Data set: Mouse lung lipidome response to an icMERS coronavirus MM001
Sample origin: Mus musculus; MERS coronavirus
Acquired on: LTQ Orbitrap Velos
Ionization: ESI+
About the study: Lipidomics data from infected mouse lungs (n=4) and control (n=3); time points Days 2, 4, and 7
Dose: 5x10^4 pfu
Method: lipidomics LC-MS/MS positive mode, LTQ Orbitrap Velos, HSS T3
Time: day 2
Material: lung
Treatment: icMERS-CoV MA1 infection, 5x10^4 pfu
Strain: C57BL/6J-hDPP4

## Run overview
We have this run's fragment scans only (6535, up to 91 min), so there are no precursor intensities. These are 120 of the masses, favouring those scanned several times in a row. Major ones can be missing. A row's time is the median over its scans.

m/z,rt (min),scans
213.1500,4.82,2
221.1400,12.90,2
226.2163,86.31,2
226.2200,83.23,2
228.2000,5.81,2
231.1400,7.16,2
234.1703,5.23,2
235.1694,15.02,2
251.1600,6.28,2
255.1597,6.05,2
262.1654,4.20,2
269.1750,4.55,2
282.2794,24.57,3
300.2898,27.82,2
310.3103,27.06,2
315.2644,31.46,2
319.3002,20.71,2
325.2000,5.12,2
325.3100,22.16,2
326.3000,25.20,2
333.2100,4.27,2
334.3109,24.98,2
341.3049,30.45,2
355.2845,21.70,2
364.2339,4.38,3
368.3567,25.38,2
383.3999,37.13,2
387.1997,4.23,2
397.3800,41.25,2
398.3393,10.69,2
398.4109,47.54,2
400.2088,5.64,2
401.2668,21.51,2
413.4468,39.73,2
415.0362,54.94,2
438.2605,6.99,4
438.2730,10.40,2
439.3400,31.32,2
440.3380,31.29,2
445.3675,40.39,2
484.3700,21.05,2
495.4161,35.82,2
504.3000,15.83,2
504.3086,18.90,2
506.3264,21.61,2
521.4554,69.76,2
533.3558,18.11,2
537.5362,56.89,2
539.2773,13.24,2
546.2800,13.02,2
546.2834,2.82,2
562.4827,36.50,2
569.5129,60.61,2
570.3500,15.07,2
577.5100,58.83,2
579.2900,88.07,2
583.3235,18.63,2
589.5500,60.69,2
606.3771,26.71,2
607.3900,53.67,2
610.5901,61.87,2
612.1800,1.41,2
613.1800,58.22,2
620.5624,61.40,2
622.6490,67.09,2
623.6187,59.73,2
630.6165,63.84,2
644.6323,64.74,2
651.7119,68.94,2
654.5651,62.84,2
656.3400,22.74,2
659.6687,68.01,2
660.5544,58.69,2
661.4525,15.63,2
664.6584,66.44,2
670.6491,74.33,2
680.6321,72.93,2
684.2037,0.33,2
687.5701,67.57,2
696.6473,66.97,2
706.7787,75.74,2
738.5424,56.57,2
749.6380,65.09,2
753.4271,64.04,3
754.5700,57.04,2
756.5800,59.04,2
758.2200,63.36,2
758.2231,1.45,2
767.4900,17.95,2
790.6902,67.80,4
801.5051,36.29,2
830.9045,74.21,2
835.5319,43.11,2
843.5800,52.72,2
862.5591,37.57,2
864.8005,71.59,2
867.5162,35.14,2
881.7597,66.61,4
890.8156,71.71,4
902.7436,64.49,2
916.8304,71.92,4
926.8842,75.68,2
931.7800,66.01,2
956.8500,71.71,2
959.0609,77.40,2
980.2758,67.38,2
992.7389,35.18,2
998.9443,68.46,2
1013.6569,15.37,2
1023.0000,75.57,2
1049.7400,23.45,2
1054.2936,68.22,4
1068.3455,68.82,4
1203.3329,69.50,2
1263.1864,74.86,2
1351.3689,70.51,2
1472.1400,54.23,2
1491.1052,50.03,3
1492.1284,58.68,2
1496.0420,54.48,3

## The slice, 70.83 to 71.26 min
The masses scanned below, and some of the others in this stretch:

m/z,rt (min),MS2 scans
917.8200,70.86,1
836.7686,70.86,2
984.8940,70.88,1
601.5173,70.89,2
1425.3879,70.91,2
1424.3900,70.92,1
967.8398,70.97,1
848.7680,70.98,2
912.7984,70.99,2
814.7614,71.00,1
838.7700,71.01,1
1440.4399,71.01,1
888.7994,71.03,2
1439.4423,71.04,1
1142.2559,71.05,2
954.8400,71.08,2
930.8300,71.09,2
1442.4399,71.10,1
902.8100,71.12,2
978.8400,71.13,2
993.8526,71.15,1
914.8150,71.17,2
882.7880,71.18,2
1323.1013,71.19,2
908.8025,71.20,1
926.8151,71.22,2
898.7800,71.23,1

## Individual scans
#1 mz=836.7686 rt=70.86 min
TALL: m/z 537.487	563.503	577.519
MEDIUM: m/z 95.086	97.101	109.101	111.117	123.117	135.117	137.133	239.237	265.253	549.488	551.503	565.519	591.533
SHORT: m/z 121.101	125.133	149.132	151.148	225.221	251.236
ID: triacylglycerol; TG 49:1; C52H98O6; [M+NH4]+.
Peak assignments:
- 591.533 C38H71O4+
- 577.519 C37H69O4+
- 565.519 C36H69O4+
- 563.503 C36H67O4+
- 551.503 C35H67O4+
- 549.488 C35H65O4+
- 537.487 C34H65O4+
- 265.253 C18H33O+
- 239.237 C16H31O+
- 225.221 C15H29O+
- 137.133 C10H17+
- 135.117 C10H15+
- 123.117 C9H15+
- 121.101 C9H13+
- 111.117 C8H15+
- 109.101 C8H13+
- 97.101 C7H13+
- 95.086 C7H11+

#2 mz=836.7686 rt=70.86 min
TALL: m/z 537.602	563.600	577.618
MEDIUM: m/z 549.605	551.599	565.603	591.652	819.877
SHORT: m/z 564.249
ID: The ion is C52H102NO6+. (p = 0.98) Likely class: Glycerolipids. A better scan would help confirm this.

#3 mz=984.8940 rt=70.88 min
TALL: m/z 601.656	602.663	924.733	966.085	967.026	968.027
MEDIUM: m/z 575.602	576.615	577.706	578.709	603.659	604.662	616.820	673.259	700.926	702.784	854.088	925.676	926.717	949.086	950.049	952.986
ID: Tentative composition C63H118NO6+.

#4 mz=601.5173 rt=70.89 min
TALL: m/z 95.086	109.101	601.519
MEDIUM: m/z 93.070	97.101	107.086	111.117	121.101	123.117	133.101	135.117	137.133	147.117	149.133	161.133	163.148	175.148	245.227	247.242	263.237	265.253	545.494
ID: Likely formula C39H70O5 ([M+H-H2O]+, ion C39H69O4+). (p = 0.85).
Peak assignments:
- 601.519 C39H69O4+ (precursor)
- 545.494 C36H65O3+ (loss of C3H4O)
- 265.253 C18H33O+
- 263.237 C18H31O+
- 247.242 C18H31+
- 245.227 C18H29+
- 175.148 C13H19+
- 163.148 C12H19+
- 161.133 C12H17+
- 149.133 C11H17+
- 147.117 C11H15+
- 137.133 C10H17+
- 135.117 C10H15+
- 133.101 C10H13+
- 123.117 C9H15+
- 121.101 C9H13+
- 111.117 C8H15+
- 109.101 C8H13+
- 107.086 C8H11+
- 97.101 C7H13+
- 95.086 C7H11+
- 93.070 C7H9+

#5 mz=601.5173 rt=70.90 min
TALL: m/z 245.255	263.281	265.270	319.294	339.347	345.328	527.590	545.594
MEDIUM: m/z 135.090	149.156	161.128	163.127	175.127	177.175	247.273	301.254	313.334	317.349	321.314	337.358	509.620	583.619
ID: Tentative composition C39H69O4+. A better scan would help confirm this.

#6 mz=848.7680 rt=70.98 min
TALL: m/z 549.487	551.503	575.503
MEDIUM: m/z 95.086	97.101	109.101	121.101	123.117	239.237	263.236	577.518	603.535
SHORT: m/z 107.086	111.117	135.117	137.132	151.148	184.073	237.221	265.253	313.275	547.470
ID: [M+NH4]+ of TG 50:2, C53H98O6 (rule-based lipid annotation).
Peak assignments:
- 603.535 C39H71O4+
- 577.518 C37H69O4+
- 575.503 C37H67O4+
- 551.503 C35H67O4+
- 549.487 C35H65O4+
- 313.275 C19H37O3+
- 265.253 C18H33O+
- 263.236 C18H31O+
- 239.237 C16H31O+
- 135.117 C10H15+
- 123.117 C9H15+
- 121.101 C9H13+
- 109.101 C8H13+
- 97.101 C7H13+
- 95.086 C7H11+

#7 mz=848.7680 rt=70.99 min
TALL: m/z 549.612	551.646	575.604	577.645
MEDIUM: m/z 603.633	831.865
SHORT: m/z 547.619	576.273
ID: Tentative composition C53H102NO6+.

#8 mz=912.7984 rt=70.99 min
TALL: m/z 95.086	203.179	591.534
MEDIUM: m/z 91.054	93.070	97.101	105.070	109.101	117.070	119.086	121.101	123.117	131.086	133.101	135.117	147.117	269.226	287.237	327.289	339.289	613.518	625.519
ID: triacylglycerol; TG 55:5; C58H102O6; [M+NH4]+.
Peak assignments:
- 625.519 C41H69O4+
- 613.518 C40H69O4+
- 591.534 C38H71O4+
- 339.289 C21H39O3+
- 327.289 C20H39O3+
- 287.237 C20H31O+
- 269.226 C20H29+
- 203.179 C15H23+
- 147.117 C11H15+
- 135.117 C10H15+
- 133.101 C10H13+
- 131.086 C10H11+
- 123.117 C9H15+
- 121.101 C9H13+
- 119.086 C9H11+
- 117.070 C9H9+
- 109.101 C8H13+
- 105.070 C8H9+
- 97.101 C7H13+
- 95.086 C7H11+
- 93.070 C7H9+
- 91.054 C7H7+

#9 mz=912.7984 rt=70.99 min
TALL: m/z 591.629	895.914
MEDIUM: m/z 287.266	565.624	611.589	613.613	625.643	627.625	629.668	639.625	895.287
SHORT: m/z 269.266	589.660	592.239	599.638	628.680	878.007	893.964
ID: Tentative composition C58H106NO6+. (p = 0.80).
Peak assignments:
- 639.625 C41H83O4+
- 628.680 C44H86N+
- 627.625 C40H83O4+
- 613.613 C39H81O4+
- 565.624 C39H81O+

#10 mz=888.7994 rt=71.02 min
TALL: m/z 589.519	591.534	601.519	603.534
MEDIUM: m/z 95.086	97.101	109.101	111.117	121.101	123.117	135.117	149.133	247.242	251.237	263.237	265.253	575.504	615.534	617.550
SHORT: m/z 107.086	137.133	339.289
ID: [M+NH4]+ of TG 53:3, C56H102O6 (rule-based lipid annotation).
Peak assignments:
- 617.550 C40H73O4+
- 615.534 C40H71O4+
- 603.534 C39H71O4+
- 601.519 C39H69O4+
- 591.534 C38H71O4+
- 589.519 C38H69O4+
- 575.504 C37H67O4+
- 339.289 C21H39O3+
- 265.253 C18H33O+
- 263.237 C18H31O+
- 251.237 C17H31O+
- 247.242 C18H31+
- 149.133 C11H17+
- 137.133 C10H17+
- 135.117 C10H15+
- 123.117 C9H15+
- 121.101 C9H13+
- 111.117 C8H15+
- 109.101 C8H13+
- 107.086 C8H11+
- 97.101 C7H13+
- 95.086 C7H11+

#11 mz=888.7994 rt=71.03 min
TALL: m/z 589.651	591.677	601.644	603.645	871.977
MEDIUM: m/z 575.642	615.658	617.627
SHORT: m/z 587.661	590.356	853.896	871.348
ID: Tentative composition C56H106NO6+. (p = 0.82).
Peak assignments:
- 617.627 C42H81O2+
- 603.645 C42H83O+
- 591.677 C42H87+

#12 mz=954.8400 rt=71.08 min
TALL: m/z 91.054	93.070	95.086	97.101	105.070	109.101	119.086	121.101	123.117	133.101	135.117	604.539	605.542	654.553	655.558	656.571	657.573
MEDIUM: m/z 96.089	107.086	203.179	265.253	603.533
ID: Precursor ion composition C61H112NO6+; no structure assigned.
Peak assignments:
- 603.533 C39H71O4+
- 265.253 C18H33O+
- 203.179 C15H23+
- 135.117 C10H15+
- 133.101 C10H13+
- 123.117 C9H15+
- 121.101 C9H13+
- 119.086 C9H11+
- 109.101 C8H13+
- 107.086 C8H11+
- 105.070 C8H9+
- 97.101 C7H13+
- 95.086 C7H11+
- 93.070 C7H9+
- 91.054 C7H7+

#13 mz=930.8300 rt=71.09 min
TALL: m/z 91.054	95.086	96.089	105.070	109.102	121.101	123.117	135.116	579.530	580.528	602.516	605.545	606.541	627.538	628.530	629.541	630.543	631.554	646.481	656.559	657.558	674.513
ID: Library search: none. No formula scored well. Low-mass fragments fit 123.117 C9H15+, 109.102 C8H13+, 95.086 C7H11+, 91.054 C7H7+. Possible markers: 91.054 (benzyl or tropylium).

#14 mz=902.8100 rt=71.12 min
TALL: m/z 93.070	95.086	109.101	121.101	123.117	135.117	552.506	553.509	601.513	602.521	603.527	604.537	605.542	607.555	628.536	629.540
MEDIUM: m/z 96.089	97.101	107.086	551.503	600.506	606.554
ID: Tentative composition C57H108NO6+. (p = 0.74). Likely class: Glycerolipids.
Peak assignments:
- 551.503 C35H67O4+
- 135.117 C10H15+
- 123.117 C9H15+
- 121.101 C9H13+
- 109.101 C8H13+
- 107.086 C8H11+
- 97.101 C7H13+
- 95.086 C7H11+
- 93.070 C7H9+

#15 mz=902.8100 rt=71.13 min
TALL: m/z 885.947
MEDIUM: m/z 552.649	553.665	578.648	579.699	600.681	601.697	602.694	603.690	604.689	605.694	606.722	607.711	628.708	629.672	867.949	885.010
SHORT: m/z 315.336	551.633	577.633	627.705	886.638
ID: Tentative composition C57H108NO6+. A better scan would help confirm this.

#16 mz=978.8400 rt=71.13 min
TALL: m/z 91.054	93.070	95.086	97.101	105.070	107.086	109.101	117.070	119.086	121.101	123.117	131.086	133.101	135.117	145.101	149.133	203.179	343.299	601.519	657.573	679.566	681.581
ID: The ion is C63H112NO6+. (p = 1.00). Likely class: Glycerolipids.
Peak assignments:
- 681.581 C45H77O4+
- 679.566 C45H75O4+
- 601.519 C39H69O4+
- 343.299 C24H39O+
- 203.179 C15H23+
- 149.133 C11H17+
- 145.101 C11H13+
- 135.117 C10H15+
- 133.101 C10H13+
- 131.086 C10H11+
- 123.117 C9H15+
- 121.101 C9H13+
- 119.086 C9H11+
- 117.070 C9H9+
- 109.101 C8H13+
- 107.086 C8H11+
- 105.070 C8H9+
- 97.101 C7H13+
- 95.086 C7H11+
- 93.070 C7H9+
- 91.054 C7H7+

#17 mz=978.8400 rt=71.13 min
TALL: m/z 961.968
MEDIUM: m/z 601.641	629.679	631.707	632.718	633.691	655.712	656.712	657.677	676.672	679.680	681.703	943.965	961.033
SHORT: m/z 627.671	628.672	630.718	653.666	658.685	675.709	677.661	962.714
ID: The ion is C63H112NO6+. A better scan would help confirm this. Some main peaks are unassigned, so the spectrum may be mixed.

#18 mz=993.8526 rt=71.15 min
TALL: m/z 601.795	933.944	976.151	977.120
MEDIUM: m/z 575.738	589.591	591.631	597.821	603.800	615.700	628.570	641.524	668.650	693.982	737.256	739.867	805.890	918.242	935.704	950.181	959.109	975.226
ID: Tentative composition C63H113N2O6+. This ion alone may not settle the call.

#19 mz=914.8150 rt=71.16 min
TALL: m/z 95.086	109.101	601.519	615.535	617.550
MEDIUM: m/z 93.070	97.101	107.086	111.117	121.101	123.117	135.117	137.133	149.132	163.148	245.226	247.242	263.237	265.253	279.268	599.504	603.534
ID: Lipid: TG 55:4 (C58H104O6, [M+NH4]+).
Peak assignments:
- 617.550 C40H73O4+
- 615.535 C40H71O4+
- 603.534 C39H71O4+
- 601.519 C39H69O4+
- 599.504 C39H67O4+
- 279.268 C19H35O+
- 265.253 C18H33O+
- 263.237 C18H31O+
- 247.242 C18H31+
- 245.226 C18H29+
- 163.148 C12H19+
- 149.132 C11H17+
- 137.133 C10H17+
- 135.117 C10H15+
- 123.117 C9H15+
- 121.101 C9H13+
- 111.117 C8H15+
- 109.101 C8H13+
- 107.086 C8H11+
- 97.101 C7H13+
- 95.086 C7H11+
- 93.070 C7H9+

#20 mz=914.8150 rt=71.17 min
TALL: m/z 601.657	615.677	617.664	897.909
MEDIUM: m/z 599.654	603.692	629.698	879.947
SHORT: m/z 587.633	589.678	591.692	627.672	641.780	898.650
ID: The ion is C58H108NO6+. (p = 0.98). Likely class: Glycerolipids. A better scan would help confirm this.
Peak assignments:
- 629.698 C45H89+
- 617.664 C43H85O+
- 615.677 C44H87+
- 599.654 C43H83+

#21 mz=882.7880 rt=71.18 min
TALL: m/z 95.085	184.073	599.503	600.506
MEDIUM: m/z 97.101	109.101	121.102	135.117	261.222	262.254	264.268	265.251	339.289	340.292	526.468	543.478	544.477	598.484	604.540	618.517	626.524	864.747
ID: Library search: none. No formula scored well. Low-mass fragments fit 135.117 C10H15+, 121.102 C9H13+, 109.101 C8H13+, 97.101 C7H13+, 95.085 C7H11+.

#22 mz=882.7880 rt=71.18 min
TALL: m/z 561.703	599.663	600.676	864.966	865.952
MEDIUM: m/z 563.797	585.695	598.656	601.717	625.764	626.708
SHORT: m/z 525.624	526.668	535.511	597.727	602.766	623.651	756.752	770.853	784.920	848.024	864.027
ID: Tentative composition C57H104NO5+. A better scan would help confirm this.

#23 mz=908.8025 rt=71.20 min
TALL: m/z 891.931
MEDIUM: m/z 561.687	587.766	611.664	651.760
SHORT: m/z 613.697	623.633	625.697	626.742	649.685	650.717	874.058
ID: The ion is C59H106NO5+. This ion alone may not settle the call. Some main peaks are unassigned, so the spectrum may be mixed.

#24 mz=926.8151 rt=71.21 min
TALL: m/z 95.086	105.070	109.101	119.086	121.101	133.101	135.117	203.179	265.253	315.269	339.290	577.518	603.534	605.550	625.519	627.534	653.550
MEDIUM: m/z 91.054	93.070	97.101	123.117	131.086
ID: [M+NH4]+ of TG 56:5, C59H104O6 (rule-based lipid annotation).
Peak assignments:
- 653.550 C43H73O4+
- 627.534 C41H71O4+
- 625.519 C41H69O4+
- 605.550 C39H73O4+
- 603.534 C39H71O4+
- 577.518 C37H69O4+
- 339.290 C21H39O3+
- 315.269 C22H35O+
- 265.253 C18H33O+
- 203.179 C15H23+
- 135.117 C10H15+
- 133.101 C10H13+
- 131.086 C10H11+
- 123.117 C9H15+
- 121.101 C9H13+
- 119.086 C9H11+
- 109.101 C8H13+
- 105.070 C8H9+
- 97.101 C7H13+
- 95.086 C7H11+
- 93.070 C7H9+
- 91.054 C7H7+

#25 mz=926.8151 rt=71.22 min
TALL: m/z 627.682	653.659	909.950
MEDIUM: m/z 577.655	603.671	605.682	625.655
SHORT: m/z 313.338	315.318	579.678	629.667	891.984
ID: The ion is C59H108NO6+. (p = 0.98). Likely class: Glycerolipids. A better scan would help confirm this.
Peak assignments:
- 653.659 C46H85O+
- 627.682 C45H87+
- 625.655 C41H85O3+

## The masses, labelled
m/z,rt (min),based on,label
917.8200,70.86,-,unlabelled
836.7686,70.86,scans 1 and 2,"TG 49:1, C52H98O6 [M+NH4]+"
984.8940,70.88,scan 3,tentatively C63H118NO6+
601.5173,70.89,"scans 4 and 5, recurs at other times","probably C39H70O5 [M+H-H2O]+ (perhaps background, or a peak's tail)"
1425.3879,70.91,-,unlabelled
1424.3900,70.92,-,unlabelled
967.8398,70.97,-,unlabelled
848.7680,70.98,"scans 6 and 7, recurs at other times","TG 50:2, C53H98O6 [M+NH4]+ (perhaps background, or a peak's tail)"
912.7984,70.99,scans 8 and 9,"TG 55:5, C58H102O6 [M+NH4]+"
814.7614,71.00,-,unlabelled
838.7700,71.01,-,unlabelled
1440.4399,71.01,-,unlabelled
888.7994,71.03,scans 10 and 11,"TG 53:3, C56H102O6 [M+NH4]+"
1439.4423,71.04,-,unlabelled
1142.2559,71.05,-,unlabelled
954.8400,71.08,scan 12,C61H112NO6+
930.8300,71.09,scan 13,unlabelled
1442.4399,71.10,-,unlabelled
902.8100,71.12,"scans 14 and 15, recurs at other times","tentatively C57H108NO6+ (perhaps background, or a peak's tail)"
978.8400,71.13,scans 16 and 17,C63H112NO6+
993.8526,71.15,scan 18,tentatively C63H113N2O6+
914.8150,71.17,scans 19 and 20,"TG 55:4, C58H104O6 [M+NH4]+"
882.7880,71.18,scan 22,tentatively C57H104NO5+
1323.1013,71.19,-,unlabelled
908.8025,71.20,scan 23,probably C59H106NO5+ (the spectrum may be mixed)
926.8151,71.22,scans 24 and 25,"TG 56:5, C59H104O6 [M+NH4]+"
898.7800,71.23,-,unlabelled